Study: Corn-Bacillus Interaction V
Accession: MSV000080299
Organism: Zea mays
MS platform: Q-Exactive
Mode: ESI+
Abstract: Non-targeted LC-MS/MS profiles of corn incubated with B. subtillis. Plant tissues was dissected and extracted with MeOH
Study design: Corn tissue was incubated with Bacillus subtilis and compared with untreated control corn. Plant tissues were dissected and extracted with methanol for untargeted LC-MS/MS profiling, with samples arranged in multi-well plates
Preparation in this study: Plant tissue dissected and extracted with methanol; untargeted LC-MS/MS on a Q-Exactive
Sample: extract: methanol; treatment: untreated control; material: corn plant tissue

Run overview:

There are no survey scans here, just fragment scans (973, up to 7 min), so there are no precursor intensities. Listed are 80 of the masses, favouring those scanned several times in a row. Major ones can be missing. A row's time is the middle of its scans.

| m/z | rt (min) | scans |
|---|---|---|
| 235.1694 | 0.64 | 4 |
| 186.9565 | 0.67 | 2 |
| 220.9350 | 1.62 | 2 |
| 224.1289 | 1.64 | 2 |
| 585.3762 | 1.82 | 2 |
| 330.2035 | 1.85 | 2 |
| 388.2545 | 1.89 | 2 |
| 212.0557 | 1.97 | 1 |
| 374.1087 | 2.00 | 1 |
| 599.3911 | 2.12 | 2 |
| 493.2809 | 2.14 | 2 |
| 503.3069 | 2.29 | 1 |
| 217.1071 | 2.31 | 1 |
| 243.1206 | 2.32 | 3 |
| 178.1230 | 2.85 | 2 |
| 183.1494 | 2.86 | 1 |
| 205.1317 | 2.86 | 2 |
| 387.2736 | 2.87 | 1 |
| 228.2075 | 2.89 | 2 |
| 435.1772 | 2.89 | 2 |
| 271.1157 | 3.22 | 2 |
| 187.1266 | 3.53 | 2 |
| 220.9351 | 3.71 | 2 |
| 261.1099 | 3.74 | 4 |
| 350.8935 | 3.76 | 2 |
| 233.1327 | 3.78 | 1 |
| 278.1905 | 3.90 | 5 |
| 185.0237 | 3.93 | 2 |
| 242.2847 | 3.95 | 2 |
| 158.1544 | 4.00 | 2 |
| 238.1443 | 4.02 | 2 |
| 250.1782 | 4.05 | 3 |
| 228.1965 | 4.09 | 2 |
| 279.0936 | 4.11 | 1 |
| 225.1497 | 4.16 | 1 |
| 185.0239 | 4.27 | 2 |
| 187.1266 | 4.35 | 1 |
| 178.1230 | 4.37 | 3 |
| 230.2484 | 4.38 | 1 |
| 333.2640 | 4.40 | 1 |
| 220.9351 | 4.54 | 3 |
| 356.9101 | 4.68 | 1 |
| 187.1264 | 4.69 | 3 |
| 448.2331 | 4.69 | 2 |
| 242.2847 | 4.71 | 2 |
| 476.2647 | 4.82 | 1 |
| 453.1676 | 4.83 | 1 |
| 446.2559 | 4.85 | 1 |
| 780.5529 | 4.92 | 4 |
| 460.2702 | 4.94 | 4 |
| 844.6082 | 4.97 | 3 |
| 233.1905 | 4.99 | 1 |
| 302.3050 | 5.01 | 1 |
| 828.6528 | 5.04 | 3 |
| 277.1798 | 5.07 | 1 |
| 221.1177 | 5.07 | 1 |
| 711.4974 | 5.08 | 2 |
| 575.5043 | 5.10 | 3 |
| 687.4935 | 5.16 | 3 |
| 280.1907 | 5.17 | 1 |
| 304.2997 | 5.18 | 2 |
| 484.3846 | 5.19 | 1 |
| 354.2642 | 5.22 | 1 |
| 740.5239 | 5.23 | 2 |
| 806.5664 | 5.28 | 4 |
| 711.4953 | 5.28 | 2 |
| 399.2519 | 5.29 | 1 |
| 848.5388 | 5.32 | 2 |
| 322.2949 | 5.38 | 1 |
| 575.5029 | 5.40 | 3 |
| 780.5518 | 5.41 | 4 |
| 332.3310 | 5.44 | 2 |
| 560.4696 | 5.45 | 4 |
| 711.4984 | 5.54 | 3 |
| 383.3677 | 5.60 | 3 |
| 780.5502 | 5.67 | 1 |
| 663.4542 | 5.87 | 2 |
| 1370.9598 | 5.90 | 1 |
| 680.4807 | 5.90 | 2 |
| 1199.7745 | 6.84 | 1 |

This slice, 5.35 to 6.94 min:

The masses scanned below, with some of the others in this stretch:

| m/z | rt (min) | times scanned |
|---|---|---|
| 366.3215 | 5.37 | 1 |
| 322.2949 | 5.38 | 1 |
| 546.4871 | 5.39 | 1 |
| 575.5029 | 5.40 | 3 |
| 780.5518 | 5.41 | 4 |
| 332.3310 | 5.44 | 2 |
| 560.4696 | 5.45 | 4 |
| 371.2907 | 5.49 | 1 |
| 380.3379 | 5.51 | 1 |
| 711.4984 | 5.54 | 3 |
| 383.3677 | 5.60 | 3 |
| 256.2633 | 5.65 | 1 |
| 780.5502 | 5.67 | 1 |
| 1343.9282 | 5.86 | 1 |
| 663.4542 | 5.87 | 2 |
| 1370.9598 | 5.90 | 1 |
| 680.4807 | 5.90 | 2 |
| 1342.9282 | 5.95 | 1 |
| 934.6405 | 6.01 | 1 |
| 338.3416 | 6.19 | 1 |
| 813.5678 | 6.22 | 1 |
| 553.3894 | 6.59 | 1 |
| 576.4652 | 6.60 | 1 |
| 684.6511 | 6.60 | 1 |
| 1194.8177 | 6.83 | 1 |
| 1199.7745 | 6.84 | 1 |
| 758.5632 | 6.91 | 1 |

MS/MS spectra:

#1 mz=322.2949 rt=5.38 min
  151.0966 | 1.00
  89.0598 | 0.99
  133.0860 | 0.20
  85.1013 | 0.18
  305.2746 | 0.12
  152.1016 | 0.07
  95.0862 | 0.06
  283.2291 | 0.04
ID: Tentatively 2-[2-(2-undecoxyethoxy)ethoxy]ethanol, CCCCCCCCCCCOCCOCCOCCO or a related isomer (C17H36O4, [M+NH4]+). (p = 0.68). Class: Organooxygen compounds.
Assigned peaks: 85.1013 C6H13+; 95.0862 C7H11+; 151.0966 C6H15O4+

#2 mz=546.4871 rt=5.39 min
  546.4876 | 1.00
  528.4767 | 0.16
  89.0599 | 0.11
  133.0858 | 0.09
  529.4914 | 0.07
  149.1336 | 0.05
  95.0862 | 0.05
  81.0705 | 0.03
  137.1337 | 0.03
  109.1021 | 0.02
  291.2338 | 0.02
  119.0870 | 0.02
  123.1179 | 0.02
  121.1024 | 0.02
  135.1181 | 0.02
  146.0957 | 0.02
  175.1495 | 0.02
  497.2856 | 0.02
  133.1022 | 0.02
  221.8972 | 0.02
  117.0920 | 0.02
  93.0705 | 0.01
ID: Ion formula probably C35H64NO3+. (p = 0.80).
Assigned peaks: 81.0705 C6H9+; 93.0705 C7H9+; 95.0862 C7H11+; 109.1021 C8H13+; 117.0920 C6H13O2+; 133.1022 C10H13+; 146.0957 C10H12N+; 291.2338 C19H31O2+; 528.4767 C35H62NO2+ loss of H2O; 546.4876 C35H64NO3+ precursor

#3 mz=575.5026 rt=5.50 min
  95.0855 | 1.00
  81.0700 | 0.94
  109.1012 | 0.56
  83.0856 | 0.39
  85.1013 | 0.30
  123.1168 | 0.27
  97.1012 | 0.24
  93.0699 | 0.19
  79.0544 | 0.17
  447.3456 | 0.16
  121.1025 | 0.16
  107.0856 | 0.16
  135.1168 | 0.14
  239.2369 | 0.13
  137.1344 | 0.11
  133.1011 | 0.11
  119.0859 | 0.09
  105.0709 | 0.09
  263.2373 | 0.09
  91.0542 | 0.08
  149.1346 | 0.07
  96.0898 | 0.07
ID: Ion formula probably C37H67O4+. The call may need more than this one scan. (p = 0.54).
Assigned peaks: 79.0544 C6H7+; 81.0700 C6H9+; 83.0856 C6H11+; 85.1013 C6H13+; 91.0542 C7H7+; 93.0699 C7H9+; 95.0855 C7H11+; 97.1012 C7H13+; 105.0709 C8H9+; 107.0856 C8H11+; 109.1012 C8H13+; 119.0859 C9H11+; 123.1168 C9H15+; 133.1011 C10H13+; 135.1168 C10H15+; 239.2369 C16H31O+; 263.2373 C18H31O+; 447.3456 C28H47O4+

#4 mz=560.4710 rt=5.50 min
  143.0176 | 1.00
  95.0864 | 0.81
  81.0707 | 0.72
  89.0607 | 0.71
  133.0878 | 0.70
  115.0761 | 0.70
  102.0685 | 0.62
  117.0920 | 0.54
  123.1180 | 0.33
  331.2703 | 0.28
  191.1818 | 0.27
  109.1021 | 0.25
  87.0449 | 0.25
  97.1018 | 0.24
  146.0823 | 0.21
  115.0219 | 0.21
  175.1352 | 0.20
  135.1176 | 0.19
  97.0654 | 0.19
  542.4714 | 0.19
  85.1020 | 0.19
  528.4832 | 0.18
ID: Ion formula probably C32H66NO4S+. This scan alone may not settle the call. (p = 0.70).
Assigned peaks: 81.0707 C6H9+; 85.1020 C6H13+; 87.0449 C4H7O2+; 95.0864 C7H11+; 97.0654 C6H9O+; 97.1018 C7H13+; 109.1021 C8H13+; 115.0219 C5H7OS+; 115.0761 C6H11O2+; 117.0920 C6H13O2+; 135.1176 C10H15+; 175.1352 C12H17N+•

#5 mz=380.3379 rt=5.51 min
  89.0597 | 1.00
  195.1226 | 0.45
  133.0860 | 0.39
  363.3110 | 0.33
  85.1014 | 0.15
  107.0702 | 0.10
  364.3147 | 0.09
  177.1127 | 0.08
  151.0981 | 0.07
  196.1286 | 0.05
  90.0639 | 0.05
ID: Likely 3,6,9,12-Tetraoxatetracosan-1-ol, CCCCCCCCCCCCOCCOCCOCCOCCO or a close isomer (C20H42O5, [M+NH4]+). (p = 0.82). Class: Organooxygen compounds.
Assigned peaks: 85.1014 C6H13+; 107.0702 C4H11O3+; 195.1226 C8H19O5+; 363.3110 C20H43O5+ loss of NH3

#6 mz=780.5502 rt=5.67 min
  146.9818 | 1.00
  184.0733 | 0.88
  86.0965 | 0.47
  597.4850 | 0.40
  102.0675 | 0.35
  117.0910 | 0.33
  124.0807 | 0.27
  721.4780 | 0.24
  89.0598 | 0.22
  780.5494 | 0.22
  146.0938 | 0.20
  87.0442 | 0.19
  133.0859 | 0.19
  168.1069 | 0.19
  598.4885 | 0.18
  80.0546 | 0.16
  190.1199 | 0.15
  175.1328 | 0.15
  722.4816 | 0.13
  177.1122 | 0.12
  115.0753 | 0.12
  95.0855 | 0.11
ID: C42H80NNaO8P+; most likely C42H80NO8P as [M+Na]+. No structure assigned. (p = 0.77). Class: Glycerophospholipids.
Assigned peaks: 86.0965 C5H12N+; 87.0442 C4H7O2+; 95.0855 C7H11+; 115.0753 C6H11O2+; 117.0910 C6H13O2+; 146.0938 C8H13NNa+; 146.9818 C2H5NaO4P+; 175.1328 C9H19O3+; 190.1199 C10H17NNaO+; 721.4780 C39H71NaO8P+ loss of C3H9N; 780.5494 C42H80NNaO8P+ precursor

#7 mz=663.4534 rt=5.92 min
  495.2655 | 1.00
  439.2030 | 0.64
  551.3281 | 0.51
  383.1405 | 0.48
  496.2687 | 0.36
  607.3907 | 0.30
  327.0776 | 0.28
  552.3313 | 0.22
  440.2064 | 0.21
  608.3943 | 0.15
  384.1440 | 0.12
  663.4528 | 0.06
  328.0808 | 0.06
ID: C42H63O4P, seen as [M+H]+. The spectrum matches Tris(2,4-di-tert-butylphenyl)phosphate, CC(C)(C)c1ccc(OP(=O)(Oc2ccc(C(C)(C)C)cc2C(C)(C)C)Oc2ccc(C(C)(C)C)cc2C(C)(C)C)c(C(C)(C)C)c1 (MSI level 2).
Assigned peaks: 327.0776 C18H16O4P+; 383.1405 C22H24O4P+; 439.2030 C26H32O4P+; 495.2655 C30H40O4P+; 551.3281 C34H48O4P+; 607.3907 C38H56O4P+ loss of C4H8; 663.4528 C42H64O4P+ precursor

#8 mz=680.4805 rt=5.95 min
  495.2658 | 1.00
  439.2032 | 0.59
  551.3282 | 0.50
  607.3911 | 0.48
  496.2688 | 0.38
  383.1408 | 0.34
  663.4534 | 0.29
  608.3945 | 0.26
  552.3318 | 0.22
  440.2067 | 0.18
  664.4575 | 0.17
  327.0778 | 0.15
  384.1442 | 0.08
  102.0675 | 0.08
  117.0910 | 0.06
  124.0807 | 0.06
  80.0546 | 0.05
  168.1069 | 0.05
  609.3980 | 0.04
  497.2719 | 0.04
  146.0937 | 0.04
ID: Appears at about the same time as scan 7, and together they fit one molecule, C42H63O4P, as [M+H]+ there and [M+NH4]+ here. [M+NH4]+ of C42H63O4P, probably Tris(2,4-di-tert-butylphenyl)phosphate, CC(C)(C)c1ccc(OP(=O)(Oc2ccc(C(C)(C)C)cc2C(C)(C)C)Oc2ccc(C(C)(C)C)cc2C(C)(C)C)c(C(C)(C)C)c1. (p = 0.84). Class: Organic phosphoric acids and derivatives.
Assigned peaks: 327.0778 C18H16O4P+; 383.1408 C22H24O4P+; 439.2032 C26H32O4P+; 495.2658 C30H40O4P+; 551.3282 C34H48O4P+; 607.3911 C38H56O4P+ loss of C4H11N; 663.4534 C42H64O4P+ loss of NH3
Chance of each structure for C42H63O4P [M+NH4]+: Tris(2,4-di-tert-butylphenyl)phosphate, CC(C)(C)c1ccc(OP(=O)(Oc2ccc(C(C)(C)C)cc2C(C)(C)C)Oc2ccc(C(C)(C)C)cc2C(C)(C)C)c(C(C)(C)C)c1 84%; other 16%

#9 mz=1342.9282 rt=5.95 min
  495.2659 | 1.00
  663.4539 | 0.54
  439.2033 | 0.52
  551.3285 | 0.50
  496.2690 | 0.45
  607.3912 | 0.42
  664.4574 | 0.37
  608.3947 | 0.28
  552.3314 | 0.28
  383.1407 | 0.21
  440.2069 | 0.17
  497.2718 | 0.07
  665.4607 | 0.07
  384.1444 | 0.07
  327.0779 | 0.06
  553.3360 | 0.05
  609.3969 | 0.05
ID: Comes out with scan 7, and together they fit one molecule, C42H63O4P, as [M+H]+ there and [2M+NH4]+ here. That would make the ion C84H130NO8P2+.

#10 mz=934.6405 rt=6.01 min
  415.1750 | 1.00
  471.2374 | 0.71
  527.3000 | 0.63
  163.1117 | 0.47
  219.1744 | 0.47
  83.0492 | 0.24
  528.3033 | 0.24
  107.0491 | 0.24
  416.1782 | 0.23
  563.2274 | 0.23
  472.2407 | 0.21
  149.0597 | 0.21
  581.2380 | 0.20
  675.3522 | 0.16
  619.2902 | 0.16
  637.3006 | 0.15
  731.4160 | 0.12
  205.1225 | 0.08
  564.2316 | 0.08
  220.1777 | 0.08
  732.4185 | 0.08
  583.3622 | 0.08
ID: [M+NH4]+ of C56H84O10, probably CC(C)(C)c1cc(CCC(=O)OCC(CO)(COC(=O)CCc2cc(C(C)(C)C)c(O)c(C(C)(C)C)c2)COC(=O)CCc2cc(C(C)(C)C)c(O)c(C(C)(C)C)c2)cc(C(C)(C)C)c1O. (p = 0.75).
Assigned peaks: 83.0492 C5H7O+; 107.0491 C7H7O+ hydroxybenzyl; 149.0597 C9H9O2+; 163.1117 C11H15O+; 205.1225 C13H17O2+; 219.1744 C15H23O+ from *Cc1cc(C(C)(C)C)c(O)c(C(C)(C)C)c1; 415.1750 C23H27O7+; 471.2374 C27H35O7+; 527.3000 C31H43O7+; 581.2380 C32H37O10+; 583.3622 C35H51O7+; 637.3006 C36H45O10+
Chance of each structure for C56H84O10 [M+NH4]+: CC(C)(C)c1cc(CCC(=O)OCC(CO)(COC(=O)CCc2cc(C(C)(C)C)c(O)c(C(C)(C)C)c2)COC(=O)CCc2cc(C(C)(C)C)c(O)c(C(C)(C)C)c2)cc(C(C)(C)C)c1O 75%; other 25%

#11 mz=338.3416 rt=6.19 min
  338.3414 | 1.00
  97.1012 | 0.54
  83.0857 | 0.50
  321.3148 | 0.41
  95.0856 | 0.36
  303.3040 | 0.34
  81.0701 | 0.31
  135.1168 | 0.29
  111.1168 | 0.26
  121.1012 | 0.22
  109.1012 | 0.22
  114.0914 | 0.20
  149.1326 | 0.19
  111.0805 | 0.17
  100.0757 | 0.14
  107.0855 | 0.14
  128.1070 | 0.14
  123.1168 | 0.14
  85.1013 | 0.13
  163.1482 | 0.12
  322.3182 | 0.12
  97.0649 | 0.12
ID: C22H44NO+; most likely C22H43NO as [M+H]+. No structure assigned. (p = 0.98). Class: Fatty Acyls.
Assigned peaks: 81.0701 C6H9+; 83.0857 C6H11+; 85.1013 C6H13+; 95.0856 C7H11+; 97.0649 C6H9O+; 97.1012 C7H13+; 100.0757 C5H10NO+; 107.0855 C8H11+; 109.1012 C8H13+; 111.0805 C7H11O+; 111.1168 C8H15+; 114.0914 C6H12NO+; 121.1012 C9H13+; 123.1168 C9H15+; 128.1070 C7H14NO+; 135.1168 C10H15+; 149.1326 C11H17+; 163.1482 C12H19+; 303.3040 C22H39+ loss of H2O + NH3; 321.3148 C22H41O+ loss of NH3; 338.3414 C22H44NO+ precursor

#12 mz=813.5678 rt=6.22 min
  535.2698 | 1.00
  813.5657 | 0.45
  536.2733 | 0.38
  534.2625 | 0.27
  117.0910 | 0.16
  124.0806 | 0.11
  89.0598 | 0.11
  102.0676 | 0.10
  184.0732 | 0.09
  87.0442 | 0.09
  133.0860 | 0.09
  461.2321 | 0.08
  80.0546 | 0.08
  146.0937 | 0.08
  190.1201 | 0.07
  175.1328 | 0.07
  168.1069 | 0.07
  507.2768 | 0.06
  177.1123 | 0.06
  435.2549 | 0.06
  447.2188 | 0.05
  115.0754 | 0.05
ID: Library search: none. No confident formula.

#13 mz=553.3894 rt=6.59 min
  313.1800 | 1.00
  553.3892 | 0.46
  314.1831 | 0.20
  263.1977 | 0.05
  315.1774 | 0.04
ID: C30H58NaO5S+; most likely C30H58O5S as [M+Na]+. No structure assigned. (p = 0.71).
Assigned peaks: 263.1977 C15H28NaO2+; 313.1800 C15H30NaO3S+; 553.3892 C30H58NaO5S+ precursor
Chance of each structure for C30H58O5S [M+Na]+: Didodecyl 3,3'-sulphinylbispropionate, CCCCCCCCCCCCOC(=O)CC[S+]([O-])CCC(=O)OCCCCCCCCCCCC 37%; other 63%

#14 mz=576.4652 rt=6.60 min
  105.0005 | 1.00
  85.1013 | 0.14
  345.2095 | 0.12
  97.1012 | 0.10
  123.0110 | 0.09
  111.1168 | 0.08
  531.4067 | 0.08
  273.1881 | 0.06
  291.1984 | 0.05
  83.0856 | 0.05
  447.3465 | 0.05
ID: C32H66NO5S+; most likely C32H62O5S as [M+NH4]+. No structure assigned. (p = 0.81). Class: Carboxylic acids and derivatives.
Assigned peaks: 83.0856 C6H11+; 85.1013 C6H13+; 97.1012 C7H13+; 105.0005 C3H5O2S+; 111.1168 C8H15+; 123.0110 C3H7O3S+; 273.1881 C15H29O2S+; 291.1984 C15H31O3S+; 531.4067 C30H59O5S+ loss of C2H7N
Chance of each structure for C32H62O5S [M+NH4]+: CCCCCCCCCCCCCCOC(=O)CCS(=O)CCC(=O)OCCCCCCCCCCCC (in silico) 19%; other 81%

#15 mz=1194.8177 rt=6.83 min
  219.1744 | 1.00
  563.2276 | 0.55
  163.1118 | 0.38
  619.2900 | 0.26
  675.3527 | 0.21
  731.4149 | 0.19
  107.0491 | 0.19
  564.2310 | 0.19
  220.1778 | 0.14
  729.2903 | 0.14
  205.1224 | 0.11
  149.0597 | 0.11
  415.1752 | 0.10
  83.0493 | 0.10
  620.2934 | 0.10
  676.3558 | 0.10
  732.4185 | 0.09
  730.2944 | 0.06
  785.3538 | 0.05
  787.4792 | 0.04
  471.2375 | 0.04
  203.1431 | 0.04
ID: [M+NH4]+ of C73H108O12, probably Antioxidant 1010, CC(C)(C)c1cc(CCC(=O)OCC(COC(=O)CCc2cc(C(C)(C)C)c(O)c(C(C)(C)C)c2)(COC(=O)CCc2cc(C(C)(C)C)c(O)c(C(C)(C)C)c2)COC(=O)CCc2cc(C(C)(C)C)c(O)c(C(C)(C)C)c2)cc(C(C)(C)C)c1O. (p = 0.84).
Assigned peaks: 83.0493 C5H7O+; 107.0491 C7H7O+ hydroxybenzyl; 149.0597 C9H9O2+; 163.1118 C11H15O+; 203.1431 C14H19O+; 205.1224 C13H17O2+; 219.1744 C15H23O+ from *Cc1cc(C(C)(C)C)c(O)c(C(C)(C)C)c1; 415.1752 C23H27O7+; 471.2375 C27H35O7+; 675.3527 C40H51O9+; 729.2903 C41H45O12+; 731.4149 C44H59O9+; 785.3538 C45H53O12+; 787.4792 C48H67O9+
Chance of each structure for C73H108O12 [M+NH4]+: Antioxidant 1010, CC(C)(C)c1cc(CCC(=O)OCC(COC(=O)CCc2cc(C(C)(C)C)c(O)c(C(C)(C)C)c2)(COC(=O)CCc2cc(C(C)(C)C)c(O)c(C(C)(C)C)c2)COC(=O)CCc2cc(C(C)(C)C)c(O)c(C(C)(C)C)c2)cc(C(C)(C)C)c1O 84%; other 16%

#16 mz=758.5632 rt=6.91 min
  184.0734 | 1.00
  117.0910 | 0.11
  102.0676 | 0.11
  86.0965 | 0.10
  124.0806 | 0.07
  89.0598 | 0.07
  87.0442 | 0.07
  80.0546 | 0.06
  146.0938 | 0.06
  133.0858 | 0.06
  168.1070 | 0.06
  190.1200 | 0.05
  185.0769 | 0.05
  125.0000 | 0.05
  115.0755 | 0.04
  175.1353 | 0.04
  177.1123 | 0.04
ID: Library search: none. No confident formula.

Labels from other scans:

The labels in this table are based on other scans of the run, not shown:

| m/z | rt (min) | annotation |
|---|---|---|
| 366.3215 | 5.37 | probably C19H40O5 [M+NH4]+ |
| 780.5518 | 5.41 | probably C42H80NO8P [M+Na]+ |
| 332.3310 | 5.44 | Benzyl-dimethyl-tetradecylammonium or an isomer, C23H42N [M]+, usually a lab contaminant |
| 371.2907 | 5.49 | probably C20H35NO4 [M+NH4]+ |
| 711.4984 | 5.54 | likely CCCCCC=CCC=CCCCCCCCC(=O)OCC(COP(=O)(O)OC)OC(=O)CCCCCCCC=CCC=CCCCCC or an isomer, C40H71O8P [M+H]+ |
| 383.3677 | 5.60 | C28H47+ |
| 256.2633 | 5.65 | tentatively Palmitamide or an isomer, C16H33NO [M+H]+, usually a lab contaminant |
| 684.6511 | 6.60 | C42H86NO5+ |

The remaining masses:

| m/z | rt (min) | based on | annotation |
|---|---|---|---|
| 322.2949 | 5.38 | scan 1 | tentatively 2-[2-(2-undecoxyethoxy)ethoxy]ethanol or an isomer, C17H36O4 [M+NH4]+, usually a lab contaminant |
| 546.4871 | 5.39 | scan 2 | tentatively C35H64NO3+ |
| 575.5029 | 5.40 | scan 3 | tentatively C37H67O4+ |
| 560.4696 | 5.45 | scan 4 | tentatively C32H66NO4S+ |
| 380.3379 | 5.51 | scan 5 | likely 3,6,9,12-Tetraoxatetracosan-1-ol or an isomer, C20H42O5 [M+NH4]+, usually a lab contaminant |
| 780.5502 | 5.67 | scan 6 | probably C42H80NO8P [M+Na]+ |
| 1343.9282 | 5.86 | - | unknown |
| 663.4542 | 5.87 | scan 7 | putatively Tris(2,4-di-tert-butylphenyl)phosphate, C42H63O4P [M+H]+, usually a lab contaminant |
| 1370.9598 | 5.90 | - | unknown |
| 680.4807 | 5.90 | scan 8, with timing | probably [M+NH4]+ of the molecule that gives 663.4542 (putatively Tris(2,4-di-tert-butylphenyl)phosphate), usually a lab contaminant |
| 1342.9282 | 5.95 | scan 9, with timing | probably [2M+NH4]+ of the molecule that gives 663.4542 (putatively Tris(2,4-di-tert-butylphenyl)phosphate), usually a lab contaminant |
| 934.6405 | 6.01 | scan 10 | likely CC(C)(C)c1cc(CCC(=O)OCC(CO)(COC(=O)CCc2cc(C(C)(C)C)c(O)c(C(C)(C)C)c2)COC(=O)CCc2cc(C(C)(C)C)c(O)c(C(C)(C)C)c2)cc(C(C)(C)C)c1O, C56H84O10 [M+NH4]+, usually a lab contaminant |
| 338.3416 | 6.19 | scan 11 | probably C22H43NO [M+H]+ |
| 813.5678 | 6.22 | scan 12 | unknown |
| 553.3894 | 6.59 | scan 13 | probably C30H58O5S [M+Na]+ |
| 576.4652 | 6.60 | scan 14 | probably C32H62O5S [M+NH4]+ |
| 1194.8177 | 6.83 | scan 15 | likely Antioxidant 1010, C73H108O12 [M+NH4]+, usually a lab contaminant |
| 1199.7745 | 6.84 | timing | probably [M+Na]+ of the molecule that gives 1194.8177 (likely Antioxidant 1010), usually a lab contaminant |
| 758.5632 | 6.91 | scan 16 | unknown |

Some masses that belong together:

- At 5.87 min, 3 masses probably come from one molecule, putatively Tris(2,4-di-tert-butylphenyl)phosphate (C42H63O4P), usually a lab contaminant: 663.4542 [M+H]+, 680.4807 [M+NH4]+ and 1342.9282 [2M+NH4]+.
- At 6.83 min, 2 masses probably come from one molecule, likely Antioxidant 1010 (C73H108O12), usually a lab contaminant: 1194.8177 [M+NH4]+ and 1199.7745 [M+Na]+.